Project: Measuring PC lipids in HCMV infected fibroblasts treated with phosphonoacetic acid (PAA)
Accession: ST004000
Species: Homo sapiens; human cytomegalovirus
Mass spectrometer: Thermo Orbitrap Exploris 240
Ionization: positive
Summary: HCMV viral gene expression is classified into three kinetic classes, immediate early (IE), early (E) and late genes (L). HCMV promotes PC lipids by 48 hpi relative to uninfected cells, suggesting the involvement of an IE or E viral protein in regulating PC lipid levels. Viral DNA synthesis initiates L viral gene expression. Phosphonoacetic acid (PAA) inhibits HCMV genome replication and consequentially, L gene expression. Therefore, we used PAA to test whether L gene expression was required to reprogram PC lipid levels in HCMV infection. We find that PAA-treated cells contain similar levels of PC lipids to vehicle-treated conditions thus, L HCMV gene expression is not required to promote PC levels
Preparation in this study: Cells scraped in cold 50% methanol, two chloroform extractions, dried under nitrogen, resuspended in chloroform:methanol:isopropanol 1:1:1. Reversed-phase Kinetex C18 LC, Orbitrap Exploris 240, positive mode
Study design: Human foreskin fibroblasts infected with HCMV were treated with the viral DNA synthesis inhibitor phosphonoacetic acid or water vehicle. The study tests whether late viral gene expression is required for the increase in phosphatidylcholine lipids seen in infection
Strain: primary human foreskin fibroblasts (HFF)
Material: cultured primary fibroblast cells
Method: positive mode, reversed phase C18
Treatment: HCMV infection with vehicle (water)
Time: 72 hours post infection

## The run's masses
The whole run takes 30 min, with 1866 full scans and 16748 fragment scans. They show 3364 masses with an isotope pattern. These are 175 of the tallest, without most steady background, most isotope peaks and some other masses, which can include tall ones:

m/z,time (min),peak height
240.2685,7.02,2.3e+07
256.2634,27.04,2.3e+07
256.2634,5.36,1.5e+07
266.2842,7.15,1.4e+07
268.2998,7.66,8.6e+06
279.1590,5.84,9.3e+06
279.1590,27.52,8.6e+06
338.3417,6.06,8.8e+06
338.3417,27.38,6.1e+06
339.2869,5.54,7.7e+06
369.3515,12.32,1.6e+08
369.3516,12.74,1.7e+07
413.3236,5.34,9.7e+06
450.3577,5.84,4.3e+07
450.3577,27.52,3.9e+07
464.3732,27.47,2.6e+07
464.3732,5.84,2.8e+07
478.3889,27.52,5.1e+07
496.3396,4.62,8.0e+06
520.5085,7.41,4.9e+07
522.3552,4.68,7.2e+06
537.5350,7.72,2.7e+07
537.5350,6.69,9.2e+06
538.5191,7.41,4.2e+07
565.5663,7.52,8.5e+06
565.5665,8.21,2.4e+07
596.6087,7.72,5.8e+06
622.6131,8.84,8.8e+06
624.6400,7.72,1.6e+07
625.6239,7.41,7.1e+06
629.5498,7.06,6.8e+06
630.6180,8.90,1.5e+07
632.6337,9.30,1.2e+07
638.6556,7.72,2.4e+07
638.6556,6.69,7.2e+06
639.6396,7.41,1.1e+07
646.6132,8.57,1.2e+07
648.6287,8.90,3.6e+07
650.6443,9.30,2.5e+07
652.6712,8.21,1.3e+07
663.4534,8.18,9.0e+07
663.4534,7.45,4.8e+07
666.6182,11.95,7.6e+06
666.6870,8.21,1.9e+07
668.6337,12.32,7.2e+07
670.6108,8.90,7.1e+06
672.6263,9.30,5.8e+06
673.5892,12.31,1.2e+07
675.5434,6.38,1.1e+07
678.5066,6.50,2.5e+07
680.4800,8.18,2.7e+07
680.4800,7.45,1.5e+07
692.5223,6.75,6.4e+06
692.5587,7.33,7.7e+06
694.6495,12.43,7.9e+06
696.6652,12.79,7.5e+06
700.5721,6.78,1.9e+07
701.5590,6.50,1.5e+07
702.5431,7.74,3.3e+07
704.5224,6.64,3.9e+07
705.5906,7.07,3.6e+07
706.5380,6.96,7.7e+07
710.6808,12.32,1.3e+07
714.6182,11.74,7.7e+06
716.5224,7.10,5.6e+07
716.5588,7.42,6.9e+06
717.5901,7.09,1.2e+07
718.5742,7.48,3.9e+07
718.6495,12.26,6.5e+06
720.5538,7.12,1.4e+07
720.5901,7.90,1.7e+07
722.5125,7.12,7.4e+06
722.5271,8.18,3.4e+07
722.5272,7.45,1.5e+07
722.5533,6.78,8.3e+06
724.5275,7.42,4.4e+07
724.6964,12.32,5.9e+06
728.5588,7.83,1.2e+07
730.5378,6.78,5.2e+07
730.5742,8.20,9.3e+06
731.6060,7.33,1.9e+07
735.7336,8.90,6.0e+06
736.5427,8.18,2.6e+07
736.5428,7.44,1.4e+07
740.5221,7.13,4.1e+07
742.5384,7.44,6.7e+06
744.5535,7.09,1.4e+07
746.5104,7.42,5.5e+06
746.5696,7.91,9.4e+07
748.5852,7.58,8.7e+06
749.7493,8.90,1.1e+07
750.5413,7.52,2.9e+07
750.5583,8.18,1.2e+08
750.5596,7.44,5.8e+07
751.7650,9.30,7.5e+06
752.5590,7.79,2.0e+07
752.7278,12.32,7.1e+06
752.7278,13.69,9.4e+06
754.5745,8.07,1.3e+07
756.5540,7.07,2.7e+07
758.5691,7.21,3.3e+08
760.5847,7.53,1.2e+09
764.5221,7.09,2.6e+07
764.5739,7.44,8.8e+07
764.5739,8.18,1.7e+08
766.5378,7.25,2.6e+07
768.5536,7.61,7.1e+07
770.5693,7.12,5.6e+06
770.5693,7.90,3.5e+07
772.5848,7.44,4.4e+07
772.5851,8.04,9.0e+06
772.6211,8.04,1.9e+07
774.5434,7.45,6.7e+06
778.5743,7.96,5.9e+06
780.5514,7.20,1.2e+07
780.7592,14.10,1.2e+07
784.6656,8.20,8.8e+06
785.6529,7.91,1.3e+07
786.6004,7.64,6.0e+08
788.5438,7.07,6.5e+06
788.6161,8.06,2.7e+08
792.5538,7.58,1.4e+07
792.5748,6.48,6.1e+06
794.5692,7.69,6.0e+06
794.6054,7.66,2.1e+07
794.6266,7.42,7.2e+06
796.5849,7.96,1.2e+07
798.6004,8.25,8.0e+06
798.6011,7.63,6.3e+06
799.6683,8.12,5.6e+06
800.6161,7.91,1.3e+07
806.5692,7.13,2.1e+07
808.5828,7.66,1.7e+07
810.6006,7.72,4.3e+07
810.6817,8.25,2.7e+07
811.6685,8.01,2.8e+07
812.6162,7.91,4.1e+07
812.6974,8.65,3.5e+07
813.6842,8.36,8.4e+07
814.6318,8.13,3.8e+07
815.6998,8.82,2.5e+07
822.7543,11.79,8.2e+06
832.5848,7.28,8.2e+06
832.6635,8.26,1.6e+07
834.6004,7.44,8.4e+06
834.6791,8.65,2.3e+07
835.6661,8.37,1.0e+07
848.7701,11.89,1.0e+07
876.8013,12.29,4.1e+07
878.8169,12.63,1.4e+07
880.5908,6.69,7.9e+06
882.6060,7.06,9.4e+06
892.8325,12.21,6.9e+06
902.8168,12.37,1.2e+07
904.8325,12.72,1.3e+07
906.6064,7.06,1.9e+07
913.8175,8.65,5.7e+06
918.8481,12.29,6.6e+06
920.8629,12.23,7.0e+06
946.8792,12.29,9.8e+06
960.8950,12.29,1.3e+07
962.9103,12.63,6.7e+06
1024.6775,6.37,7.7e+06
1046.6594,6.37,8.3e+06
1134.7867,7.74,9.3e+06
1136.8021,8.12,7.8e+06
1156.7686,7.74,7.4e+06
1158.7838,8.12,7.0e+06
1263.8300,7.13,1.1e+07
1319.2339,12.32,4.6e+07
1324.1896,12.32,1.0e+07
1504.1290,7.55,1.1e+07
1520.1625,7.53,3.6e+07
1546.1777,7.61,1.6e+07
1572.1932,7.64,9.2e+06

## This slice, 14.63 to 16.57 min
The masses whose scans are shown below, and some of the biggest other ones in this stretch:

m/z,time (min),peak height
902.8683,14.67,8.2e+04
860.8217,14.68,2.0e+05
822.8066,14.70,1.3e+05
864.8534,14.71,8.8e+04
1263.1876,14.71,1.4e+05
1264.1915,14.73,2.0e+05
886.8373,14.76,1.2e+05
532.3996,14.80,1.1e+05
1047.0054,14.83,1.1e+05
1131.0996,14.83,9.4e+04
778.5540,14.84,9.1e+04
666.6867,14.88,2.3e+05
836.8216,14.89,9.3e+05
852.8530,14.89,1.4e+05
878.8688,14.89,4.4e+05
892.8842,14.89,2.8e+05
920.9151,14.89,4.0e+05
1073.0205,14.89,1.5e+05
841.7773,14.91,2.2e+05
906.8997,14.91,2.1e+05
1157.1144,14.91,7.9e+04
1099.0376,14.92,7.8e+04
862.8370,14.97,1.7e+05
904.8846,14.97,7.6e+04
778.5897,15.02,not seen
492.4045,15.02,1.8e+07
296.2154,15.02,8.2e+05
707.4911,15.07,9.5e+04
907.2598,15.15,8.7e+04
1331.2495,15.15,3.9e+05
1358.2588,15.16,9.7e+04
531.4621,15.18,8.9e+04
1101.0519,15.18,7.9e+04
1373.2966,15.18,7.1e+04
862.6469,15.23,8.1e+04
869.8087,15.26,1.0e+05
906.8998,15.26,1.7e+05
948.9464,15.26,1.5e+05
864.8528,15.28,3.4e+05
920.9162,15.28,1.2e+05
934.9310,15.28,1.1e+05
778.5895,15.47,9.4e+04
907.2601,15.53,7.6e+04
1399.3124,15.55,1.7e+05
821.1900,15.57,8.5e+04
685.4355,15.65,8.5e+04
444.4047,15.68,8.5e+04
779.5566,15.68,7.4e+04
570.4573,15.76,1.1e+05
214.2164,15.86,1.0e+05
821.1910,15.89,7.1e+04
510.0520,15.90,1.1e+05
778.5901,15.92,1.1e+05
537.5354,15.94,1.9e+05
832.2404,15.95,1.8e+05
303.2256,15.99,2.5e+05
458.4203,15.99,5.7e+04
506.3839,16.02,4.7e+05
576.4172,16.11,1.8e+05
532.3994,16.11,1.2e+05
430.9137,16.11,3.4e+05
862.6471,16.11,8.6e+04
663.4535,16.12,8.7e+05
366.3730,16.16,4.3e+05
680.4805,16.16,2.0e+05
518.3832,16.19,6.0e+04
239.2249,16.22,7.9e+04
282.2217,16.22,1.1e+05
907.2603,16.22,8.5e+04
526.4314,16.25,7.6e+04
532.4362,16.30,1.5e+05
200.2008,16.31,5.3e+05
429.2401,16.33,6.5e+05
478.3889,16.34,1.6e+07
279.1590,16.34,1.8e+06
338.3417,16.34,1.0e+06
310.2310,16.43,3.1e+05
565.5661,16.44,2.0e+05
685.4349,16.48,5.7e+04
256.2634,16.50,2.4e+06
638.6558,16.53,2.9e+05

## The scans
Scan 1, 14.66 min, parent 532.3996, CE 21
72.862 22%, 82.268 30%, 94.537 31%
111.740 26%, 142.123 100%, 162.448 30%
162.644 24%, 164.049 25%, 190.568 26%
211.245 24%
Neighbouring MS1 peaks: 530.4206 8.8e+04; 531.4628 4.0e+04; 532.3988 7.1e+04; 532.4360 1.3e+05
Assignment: Ion formula probably C32H54NO5+. Much of the strong signal is not assigned to this ion. The spectrum may be mixed.

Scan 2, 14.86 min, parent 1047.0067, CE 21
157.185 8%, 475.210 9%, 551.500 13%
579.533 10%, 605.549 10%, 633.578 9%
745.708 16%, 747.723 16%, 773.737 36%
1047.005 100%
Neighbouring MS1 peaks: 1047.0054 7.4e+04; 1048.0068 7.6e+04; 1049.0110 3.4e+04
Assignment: Likely formula C67H128O6 ([M+NH4]+, ion C67H132NO6+). This scan alone may not settle the call.

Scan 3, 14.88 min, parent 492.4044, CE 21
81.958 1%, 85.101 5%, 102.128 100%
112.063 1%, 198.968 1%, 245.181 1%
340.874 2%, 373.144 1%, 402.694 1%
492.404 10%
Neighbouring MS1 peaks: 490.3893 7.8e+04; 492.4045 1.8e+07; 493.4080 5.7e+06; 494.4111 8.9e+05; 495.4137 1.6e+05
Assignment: Ion formula probably C30H54NO4+. This scan alone may not settle the call.

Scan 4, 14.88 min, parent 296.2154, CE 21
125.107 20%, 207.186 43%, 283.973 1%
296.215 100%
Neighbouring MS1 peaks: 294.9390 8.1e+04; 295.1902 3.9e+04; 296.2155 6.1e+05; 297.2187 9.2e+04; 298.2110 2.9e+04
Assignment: Ion formula probably C16H30N3S+.

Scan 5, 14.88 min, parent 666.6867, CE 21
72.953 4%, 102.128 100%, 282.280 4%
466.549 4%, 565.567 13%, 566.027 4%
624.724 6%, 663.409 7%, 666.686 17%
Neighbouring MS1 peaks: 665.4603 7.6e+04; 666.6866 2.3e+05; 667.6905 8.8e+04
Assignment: Candidate ion formulas, none certain: C42H88N3O2+, score 0.44.

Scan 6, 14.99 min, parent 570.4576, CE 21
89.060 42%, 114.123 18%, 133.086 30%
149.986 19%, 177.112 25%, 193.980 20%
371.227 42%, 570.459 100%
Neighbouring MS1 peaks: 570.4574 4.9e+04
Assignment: Assigned ions: 371.227 C16H35O9+, 89.060 C4H9O2+. Likely formula C29H60O9 ([M+NH4]+, ion C29H64NO9+). Likely class: Organooxygen compounds.
Chance of each structure for C29H60O9 [M+NH4]+:
CCCCCCCCCCCC(C)OCCOCCOCCOCCOCCOCCOCCOCCO 26%
CCCCCCCCCCCCCOCCOCCOCCOCCOCCOCCOCCOCCO 14%
CCCCCCCCCCC(CC)OCCOCCOCCOCCOCCOCCOCCOCCO (in silico) 4%
CCCCCCC(CCCCCC)OCCOCCOCCOCCOCCOCCOCCOCCO (in silico) 3%
none of these 53%

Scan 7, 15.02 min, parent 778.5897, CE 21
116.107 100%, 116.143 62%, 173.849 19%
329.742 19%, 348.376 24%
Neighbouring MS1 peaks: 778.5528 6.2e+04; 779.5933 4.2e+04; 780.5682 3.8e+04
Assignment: Unknown.

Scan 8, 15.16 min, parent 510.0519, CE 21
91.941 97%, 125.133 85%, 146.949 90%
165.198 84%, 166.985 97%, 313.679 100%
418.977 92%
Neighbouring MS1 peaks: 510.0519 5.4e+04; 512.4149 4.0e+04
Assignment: Likely inorganic or metal-containing ion.

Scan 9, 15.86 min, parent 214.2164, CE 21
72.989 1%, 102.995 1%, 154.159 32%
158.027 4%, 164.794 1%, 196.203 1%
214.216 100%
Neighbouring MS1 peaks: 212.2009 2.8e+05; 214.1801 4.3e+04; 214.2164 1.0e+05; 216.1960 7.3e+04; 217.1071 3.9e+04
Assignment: Likely formula C13H27NO ([M+H]+, ion C13H28NO+).

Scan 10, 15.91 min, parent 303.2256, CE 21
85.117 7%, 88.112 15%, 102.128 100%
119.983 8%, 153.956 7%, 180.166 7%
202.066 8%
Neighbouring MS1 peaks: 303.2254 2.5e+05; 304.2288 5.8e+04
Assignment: No confident match or formula.

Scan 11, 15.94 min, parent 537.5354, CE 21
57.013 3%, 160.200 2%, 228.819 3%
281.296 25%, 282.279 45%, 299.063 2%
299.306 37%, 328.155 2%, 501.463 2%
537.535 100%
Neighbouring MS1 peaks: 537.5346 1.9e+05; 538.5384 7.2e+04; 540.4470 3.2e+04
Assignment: Assigned ions: 299.306 C18H39N2O+, 282.279 C18H36NO+, 281.296 C18H37N2+. [M+H]+ of C34H68N2O2; probably N-[2-(hexadecanoylamino)ethyl]hexadecanamide, CCCCCCCCCCCCCCCC(=O)NCCNC(=O)CCCCCCCCCCCCCCC or a near isomer. Likely class: Fatty Acyls.

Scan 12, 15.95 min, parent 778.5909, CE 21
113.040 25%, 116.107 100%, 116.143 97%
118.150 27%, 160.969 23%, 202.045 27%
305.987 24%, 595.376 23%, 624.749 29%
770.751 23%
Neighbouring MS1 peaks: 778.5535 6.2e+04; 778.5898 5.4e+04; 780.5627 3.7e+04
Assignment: Unknown. The spectrum may be mixed.

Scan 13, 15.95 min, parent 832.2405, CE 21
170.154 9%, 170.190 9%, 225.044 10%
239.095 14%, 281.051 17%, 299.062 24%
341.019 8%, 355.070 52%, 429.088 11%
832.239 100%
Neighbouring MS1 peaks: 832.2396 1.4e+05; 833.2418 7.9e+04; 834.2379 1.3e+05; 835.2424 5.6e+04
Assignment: Not annotated.

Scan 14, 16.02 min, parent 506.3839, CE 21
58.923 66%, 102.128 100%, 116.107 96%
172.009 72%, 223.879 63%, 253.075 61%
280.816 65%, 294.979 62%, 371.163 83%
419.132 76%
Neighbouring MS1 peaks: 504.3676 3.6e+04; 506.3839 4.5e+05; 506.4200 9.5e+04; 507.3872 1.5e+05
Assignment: Ion formula probably C30H52NO5+. Much of the strong signal is not assigned to this ion.

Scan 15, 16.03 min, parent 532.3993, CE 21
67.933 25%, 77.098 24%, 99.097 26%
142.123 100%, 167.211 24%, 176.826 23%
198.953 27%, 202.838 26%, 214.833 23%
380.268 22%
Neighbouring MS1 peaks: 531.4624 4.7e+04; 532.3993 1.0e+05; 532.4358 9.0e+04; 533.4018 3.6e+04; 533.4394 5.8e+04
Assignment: Ion formula probably C32H54NO5+. This scan alone may not settle the call. Much of the strong signal is not assigned to this ion.

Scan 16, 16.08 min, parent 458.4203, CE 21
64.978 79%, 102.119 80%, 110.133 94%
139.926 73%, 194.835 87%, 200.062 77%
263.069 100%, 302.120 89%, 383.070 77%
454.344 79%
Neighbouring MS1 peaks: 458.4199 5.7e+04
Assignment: Ion formula probably C27H56NO4+. This scan alone may not settle the call. Much of the strong signal is not assigned to this ion.

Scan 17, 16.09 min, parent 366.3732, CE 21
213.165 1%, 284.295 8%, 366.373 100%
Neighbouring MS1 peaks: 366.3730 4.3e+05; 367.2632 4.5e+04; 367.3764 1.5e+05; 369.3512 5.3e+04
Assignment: Ion formula C24H48NO+; adduct and structure open. This scan alone may not settle the call.

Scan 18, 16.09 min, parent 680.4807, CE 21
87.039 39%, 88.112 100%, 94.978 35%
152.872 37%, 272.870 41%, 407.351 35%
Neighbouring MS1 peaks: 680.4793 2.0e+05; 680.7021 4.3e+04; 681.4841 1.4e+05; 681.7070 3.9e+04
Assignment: Ion formula C42H67NO4P+; adduct and structure open. This ion alone may not settle the call.

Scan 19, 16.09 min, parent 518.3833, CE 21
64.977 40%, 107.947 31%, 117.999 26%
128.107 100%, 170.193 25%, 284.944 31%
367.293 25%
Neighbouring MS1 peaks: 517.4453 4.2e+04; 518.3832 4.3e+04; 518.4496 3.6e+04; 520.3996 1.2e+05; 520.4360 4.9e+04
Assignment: Ion formula probably C31H52NO5+. This scan alone may not settle the call. Much of the strong signal is not assigned to this ion.

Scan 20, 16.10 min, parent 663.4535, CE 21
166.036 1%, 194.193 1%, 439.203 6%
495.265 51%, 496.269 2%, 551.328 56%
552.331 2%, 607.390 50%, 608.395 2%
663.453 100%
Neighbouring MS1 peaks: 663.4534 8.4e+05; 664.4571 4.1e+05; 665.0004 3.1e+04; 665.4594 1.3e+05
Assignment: Neutral losses: C4H8 to 607.390. Likely Tris(2,4-di-tert-butylphenyl)phosphate, CC(C)(C)c1ccc(OP(=O)(Oc2ccc(C(C)(C)C)cc2C(C)(C)C)Oc2ccc(C(C)(C)C)cc2C(C)(C)C)c(C(C)(C)C)c1 (C42H63O4P, [M+H]+). Likely class: Organic phosphoric acids and derivatives.
Chance of each structure for C42H63O4P [M+H]+:
Tris(2,4-di-tert-butylphenyl)phosphate, CC(C)(C)c1ccc(OP(=O)(Oc2ccc(C(C)(C)C)cc2C(C)(C)C)Oc2ccc(C(C)(C)C)cc2C(C)(C)C)c(C(C)(C)C)c1 81%
none of these 19%

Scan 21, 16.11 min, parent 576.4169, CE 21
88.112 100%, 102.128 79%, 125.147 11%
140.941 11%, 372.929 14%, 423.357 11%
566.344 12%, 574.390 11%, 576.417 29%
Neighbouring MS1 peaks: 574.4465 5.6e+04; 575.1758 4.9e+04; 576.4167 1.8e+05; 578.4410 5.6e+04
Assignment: No annotation.

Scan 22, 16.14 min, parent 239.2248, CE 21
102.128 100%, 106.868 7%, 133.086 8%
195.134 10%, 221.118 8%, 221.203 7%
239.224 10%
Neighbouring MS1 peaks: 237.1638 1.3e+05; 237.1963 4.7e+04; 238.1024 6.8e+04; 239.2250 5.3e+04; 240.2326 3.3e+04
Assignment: No annotation.

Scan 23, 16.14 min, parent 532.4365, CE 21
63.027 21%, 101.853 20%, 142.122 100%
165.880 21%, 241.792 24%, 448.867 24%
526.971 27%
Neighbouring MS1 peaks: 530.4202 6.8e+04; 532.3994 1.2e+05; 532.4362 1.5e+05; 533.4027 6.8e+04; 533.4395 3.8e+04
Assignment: Ion formula probably C33H58NO4+. This scan alone may not settle the call. Much of the strong signal is not assigned to this ion.

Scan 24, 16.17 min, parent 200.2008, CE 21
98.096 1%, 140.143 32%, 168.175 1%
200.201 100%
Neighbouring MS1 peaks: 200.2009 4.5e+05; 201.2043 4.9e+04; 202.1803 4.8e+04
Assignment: Likely formula C12H25NO ([M+H]+, ion C12H26NO+).

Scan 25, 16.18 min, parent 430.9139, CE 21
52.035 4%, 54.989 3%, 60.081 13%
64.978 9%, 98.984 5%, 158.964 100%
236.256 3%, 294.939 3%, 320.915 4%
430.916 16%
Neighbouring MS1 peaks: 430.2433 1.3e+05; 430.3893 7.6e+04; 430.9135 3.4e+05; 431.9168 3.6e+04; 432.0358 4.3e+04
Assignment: Likely salt cluster ion. This scan alone may not settle the call.

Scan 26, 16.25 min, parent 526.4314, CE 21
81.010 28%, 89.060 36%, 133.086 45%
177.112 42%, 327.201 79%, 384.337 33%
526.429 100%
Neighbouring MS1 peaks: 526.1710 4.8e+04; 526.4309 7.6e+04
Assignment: Likely formula C27H56O8 ([M+NH4]+, ion C27H60NO8+). Likely class: Organooxygen compounds.
Chance of each structure for C27H56O8 [M+NH4]+:
CCCCCCCCCCCCCOCCOCCOCCOCCOCCOCCOCCO 19%
CCCCCCCCCCCC(C)OCCOCCOCCOCCOCCOCCOCCO (in silico) 10%
none of these 71%

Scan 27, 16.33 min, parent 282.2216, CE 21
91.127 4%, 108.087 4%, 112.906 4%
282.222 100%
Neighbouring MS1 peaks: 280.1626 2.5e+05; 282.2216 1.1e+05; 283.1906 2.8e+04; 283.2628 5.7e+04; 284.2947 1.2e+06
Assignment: Ion formula probably C20H28N+.

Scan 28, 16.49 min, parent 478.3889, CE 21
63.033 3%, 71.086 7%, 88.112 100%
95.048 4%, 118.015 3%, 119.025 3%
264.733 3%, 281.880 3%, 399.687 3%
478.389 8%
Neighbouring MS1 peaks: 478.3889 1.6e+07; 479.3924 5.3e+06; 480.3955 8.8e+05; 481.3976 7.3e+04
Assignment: Ion formula probably C29H52NO4+. Likely class: Steroids and steroid derivatives.

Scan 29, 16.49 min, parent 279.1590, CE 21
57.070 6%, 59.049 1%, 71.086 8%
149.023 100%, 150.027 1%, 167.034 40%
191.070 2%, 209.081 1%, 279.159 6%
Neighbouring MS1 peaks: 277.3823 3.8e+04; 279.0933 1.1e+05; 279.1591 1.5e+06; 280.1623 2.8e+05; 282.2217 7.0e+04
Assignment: Assigned ions: 167.034 C8H7O4+, 149.023 C8H5O3+. [M+H]+ of C16H22O4; best candidate, uncertain: MEHP, CCCCC(CC)COC(=O)c1ccccc1C(=O)O. Likely class: Benzene and substituted derivatives.
Chance of each structure for C16H22O4 [M+H]+:
MEHP, CCCCC(CC)COC(=O)c1ccccc1C(=O)O 67%
Octyl hydrogen phthalate, CCCCCCCCOC(=O)c1ccccc1C(=O)O 4%
none of these 29%

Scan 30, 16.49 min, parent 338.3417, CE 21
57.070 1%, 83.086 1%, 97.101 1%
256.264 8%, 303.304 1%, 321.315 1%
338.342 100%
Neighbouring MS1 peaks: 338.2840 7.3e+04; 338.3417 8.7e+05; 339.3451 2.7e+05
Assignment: Neutral losses: NH3 to 321.315. Peaks explained: 321.315 C22H41O+, 303.304 C22H39+, 256.264 C16H34NO+. Likely formula C22H43NO ([M+H]+, ion C22H44NO+).
Chance of each structure for C22H43NO [M+H]+:
N-cyclohexylhexadecanamide, CCCCCCCCCCCCCCCC(=O)NC1CCCCC1 11%
none of these 89%

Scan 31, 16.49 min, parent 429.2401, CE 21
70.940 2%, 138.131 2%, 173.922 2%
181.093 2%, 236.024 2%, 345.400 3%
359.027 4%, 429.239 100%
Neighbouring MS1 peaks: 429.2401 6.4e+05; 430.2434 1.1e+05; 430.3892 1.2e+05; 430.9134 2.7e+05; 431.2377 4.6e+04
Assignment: Likely siloxane background ion. This scan alone may not settle the call.

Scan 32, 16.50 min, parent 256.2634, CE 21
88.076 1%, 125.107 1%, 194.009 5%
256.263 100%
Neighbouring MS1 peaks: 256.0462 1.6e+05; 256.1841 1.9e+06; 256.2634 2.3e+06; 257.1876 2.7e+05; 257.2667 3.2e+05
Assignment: Ion formula C16H34NO+; adduct and structure open. Possibly formed in the source.

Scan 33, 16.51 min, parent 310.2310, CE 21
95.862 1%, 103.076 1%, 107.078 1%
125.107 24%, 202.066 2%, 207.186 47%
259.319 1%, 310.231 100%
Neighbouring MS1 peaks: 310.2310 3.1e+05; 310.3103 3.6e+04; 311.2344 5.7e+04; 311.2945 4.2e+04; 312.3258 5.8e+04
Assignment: Ion formula probably C17H32N3S+.
Chance of each structure for C17H31N3S [M+H]+:
N,N'-dicyclohexylthiomorpholine-4-carboximidamide, C1CCC(N=C(NC2CCCCC2)N2CCSCC2)CC1 15%
none of these 85%

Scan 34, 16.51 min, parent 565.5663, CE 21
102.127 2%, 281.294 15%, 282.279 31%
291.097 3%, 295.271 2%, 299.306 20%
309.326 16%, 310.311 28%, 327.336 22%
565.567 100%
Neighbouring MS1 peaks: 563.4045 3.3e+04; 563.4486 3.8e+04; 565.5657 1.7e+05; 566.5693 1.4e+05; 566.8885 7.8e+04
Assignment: [M+H]+ of C36H72N2O2; probably N-[2-(hexadecanoylamino)ethyl]octadecanamide, CCCCCCCCCCCCCCCCCC(=O)NCCNC(=O)CCCCCCCCCCCCCCC or a near isomer. Likely class: Fatty Acyls.

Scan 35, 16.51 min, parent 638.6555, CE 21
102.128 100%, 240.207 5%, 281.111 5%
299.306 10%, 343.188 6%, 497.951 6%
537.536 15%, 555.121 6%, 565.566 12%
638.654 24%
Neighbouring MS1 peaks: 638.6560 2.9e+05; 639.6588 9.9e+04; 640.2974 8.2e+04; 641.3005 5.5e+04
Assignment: Candidate ion formulas, none certain: C40H84N3O2+, score 0.59. If C40H84N3O2+: fragments: 565.566 C36H73N2O2+, 537.536 C34H69N2O2+, 299.306 C18H39N2O+, 102.128 C6H16N+.

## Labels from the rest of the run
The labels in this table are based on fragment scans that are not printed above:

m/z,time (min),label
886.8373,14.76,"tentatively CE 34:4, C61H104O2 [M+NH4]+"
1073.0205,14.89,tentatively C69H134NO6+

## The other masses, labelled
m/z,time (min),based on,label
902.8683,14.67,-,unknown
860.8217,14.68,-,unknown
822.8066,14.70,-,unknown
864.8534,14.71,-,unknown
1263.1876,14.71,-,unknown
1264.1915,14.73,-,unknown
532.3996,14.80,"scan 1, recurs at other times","tentatively C32H54NO5+ (the spectrum may be mixed) (perhaps background, or a peak's tail)"
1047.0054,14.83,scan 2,probably C67H128O6 [M+NH4]+
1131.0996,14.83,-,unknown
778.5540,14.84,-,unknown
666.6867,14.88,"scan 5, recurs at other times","unknown (perhaps background, or a peak's tail)"
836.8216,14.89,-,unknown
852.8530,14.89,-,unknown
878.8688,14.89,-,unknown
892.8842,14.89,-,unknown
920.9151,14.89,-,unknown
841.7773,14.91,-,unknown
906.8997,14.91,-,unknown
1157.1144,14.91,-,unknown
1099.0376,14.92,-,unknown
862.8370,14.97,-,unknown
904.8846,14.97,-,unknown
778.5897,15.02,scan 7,unknown
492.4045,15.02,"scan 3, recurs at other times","tentatively C30H54NO4+ (perhaps background, or a peak's tail)"
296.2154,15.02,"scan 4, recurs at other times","tentatively C16H30N3S+ (perhaps background, or a peak's tail)"
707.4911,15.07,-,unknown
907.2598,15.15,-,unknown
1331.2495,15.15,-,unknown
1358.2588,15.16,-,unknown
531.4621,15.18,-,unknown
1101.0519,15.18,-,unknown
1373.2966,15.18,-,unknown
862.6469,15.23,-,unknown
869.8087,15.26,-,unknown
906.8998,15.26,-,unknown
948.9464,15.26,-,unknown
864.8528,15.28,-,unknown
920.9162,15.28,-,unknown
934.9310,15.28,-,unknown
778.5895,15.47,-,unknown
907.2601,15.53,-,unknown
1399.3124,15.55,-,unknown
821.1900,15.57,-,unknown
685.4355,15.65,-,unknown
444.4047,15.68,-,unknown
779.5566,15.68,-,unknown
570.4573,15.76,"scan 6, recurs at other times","probably C29H60O9 [M+NH4]+ (perhaps background, or a peak's tail)"
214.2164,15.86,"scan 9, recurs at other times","probably C13H27NO [M+H]+ (perhaps background, or a peak's tail)"
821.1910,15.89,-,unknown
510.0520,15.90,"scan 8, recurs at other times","probably an inorganic or metal-containing ion (perhaps background, or a peak's tail)"
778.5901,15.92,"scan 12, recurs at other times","unknown (perhaps background, or a peak's tail)"
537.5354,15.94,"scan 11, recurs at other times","likely N-[2-(hexadecanoylamino)ethyl]hexadecanamide or an isomer, C34H68N2O2 [M+H]+, usually a lab contaminant (perhaps background, or a peak's tail)"
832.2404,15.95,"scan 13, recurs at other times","unknown (perhaps background, or a peak's tail)"
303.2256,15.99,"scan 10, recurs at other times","unknown (perhaps background, or a peak's tail)"
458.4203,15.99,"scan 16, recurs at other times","tentatively C27H56NO4+ (the spectrum may be mixed) (perhaps background, or a peak's tail)"
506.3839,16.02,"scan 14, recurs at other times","tentatively C30H52NO5+ (the spectrum may be mixed) (perhaps background, or a peak's tail)"
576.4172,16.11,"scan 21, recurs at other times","unknown (perhaps background, or a peak's tail)"
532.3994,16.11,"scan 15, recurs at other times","tentatively C32H54NO5+ (the spectrum may be mixed) (perhaps background, or a peak's tail)"
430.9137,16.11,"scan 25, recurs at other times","probably a salt cluster ion (perhaps background, or a peak's tail)"
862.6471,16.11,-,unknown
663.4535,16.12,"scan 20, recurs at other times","likely Tris(2,4-di-tert-butylphenyl)phosphate, C42H63O4P [M+H]+, usually a lab contaminant (perhaps background, or a peak's tail)"
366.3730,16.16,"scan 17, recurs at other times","probably C24H48NO+ (perhaps background, or a peak's tail)"
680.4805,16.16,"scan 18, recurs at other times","probably C42H67NO4P+ (perhaps background, or a peak's tail)"
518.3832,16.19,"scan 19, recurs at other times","tentatively C31H52NO5+ (the spectrum may be mixed) (perhaps background, or a peak's tail)"
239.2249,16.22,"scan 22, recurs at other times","unknown (perhaps background, or a peak's tail)"
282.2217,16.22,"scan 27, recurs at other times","tentatively C20H28N+ (perhaps background, or a peak's tail)"
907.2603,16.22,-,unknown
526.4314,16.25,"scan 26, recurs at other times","probably C27H56O8 [M+NH4]+ (perhaps background, or a peak's tail)"
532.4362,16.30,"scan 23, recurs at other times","tentatively C33H58NO4+ (the spectrum may be mixed) (perhaps background, or a peak's tail)"
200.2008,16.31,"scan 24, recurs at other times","probably C12H25NO [M+H]+ (perhaps background, or a peak's tail)"
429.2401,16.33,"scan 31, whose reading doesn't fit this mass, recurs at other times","unknown (perhaps background, or a peak's tail)"
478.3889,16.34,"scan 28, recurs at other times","tentatively C29H52NO4+ (perhaps background, or a peak's tail)"
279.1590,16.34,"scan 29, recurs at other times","tentatively MEHP, C16H22O4 [M+H]+, usually a lab contaminant (perhaps background, or a peak's tail)"
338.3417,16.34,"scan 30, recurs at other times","probably C22H43NO [M+H]+ (perhaps background, or a peak's tail)"
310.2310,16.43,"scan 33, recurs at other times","tentatively C17H32N3S+ (perhaps background, or a peak's tail)"
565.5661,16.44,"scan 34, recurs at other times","likely N-[2-(hexadecanoylamino)ethyl]octadecanamide or an isomer, C36H72N2O2 [M+H]+, usually a lab contaminant (perhaps background, or a peak's tail)"
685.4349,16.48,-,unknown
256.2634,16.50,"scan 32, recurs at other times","probably C16H34NO+ (perhaps background, or a peak's tail)"
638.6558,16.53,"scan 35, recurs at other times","unknown (perhaps background, or a peak's tail)"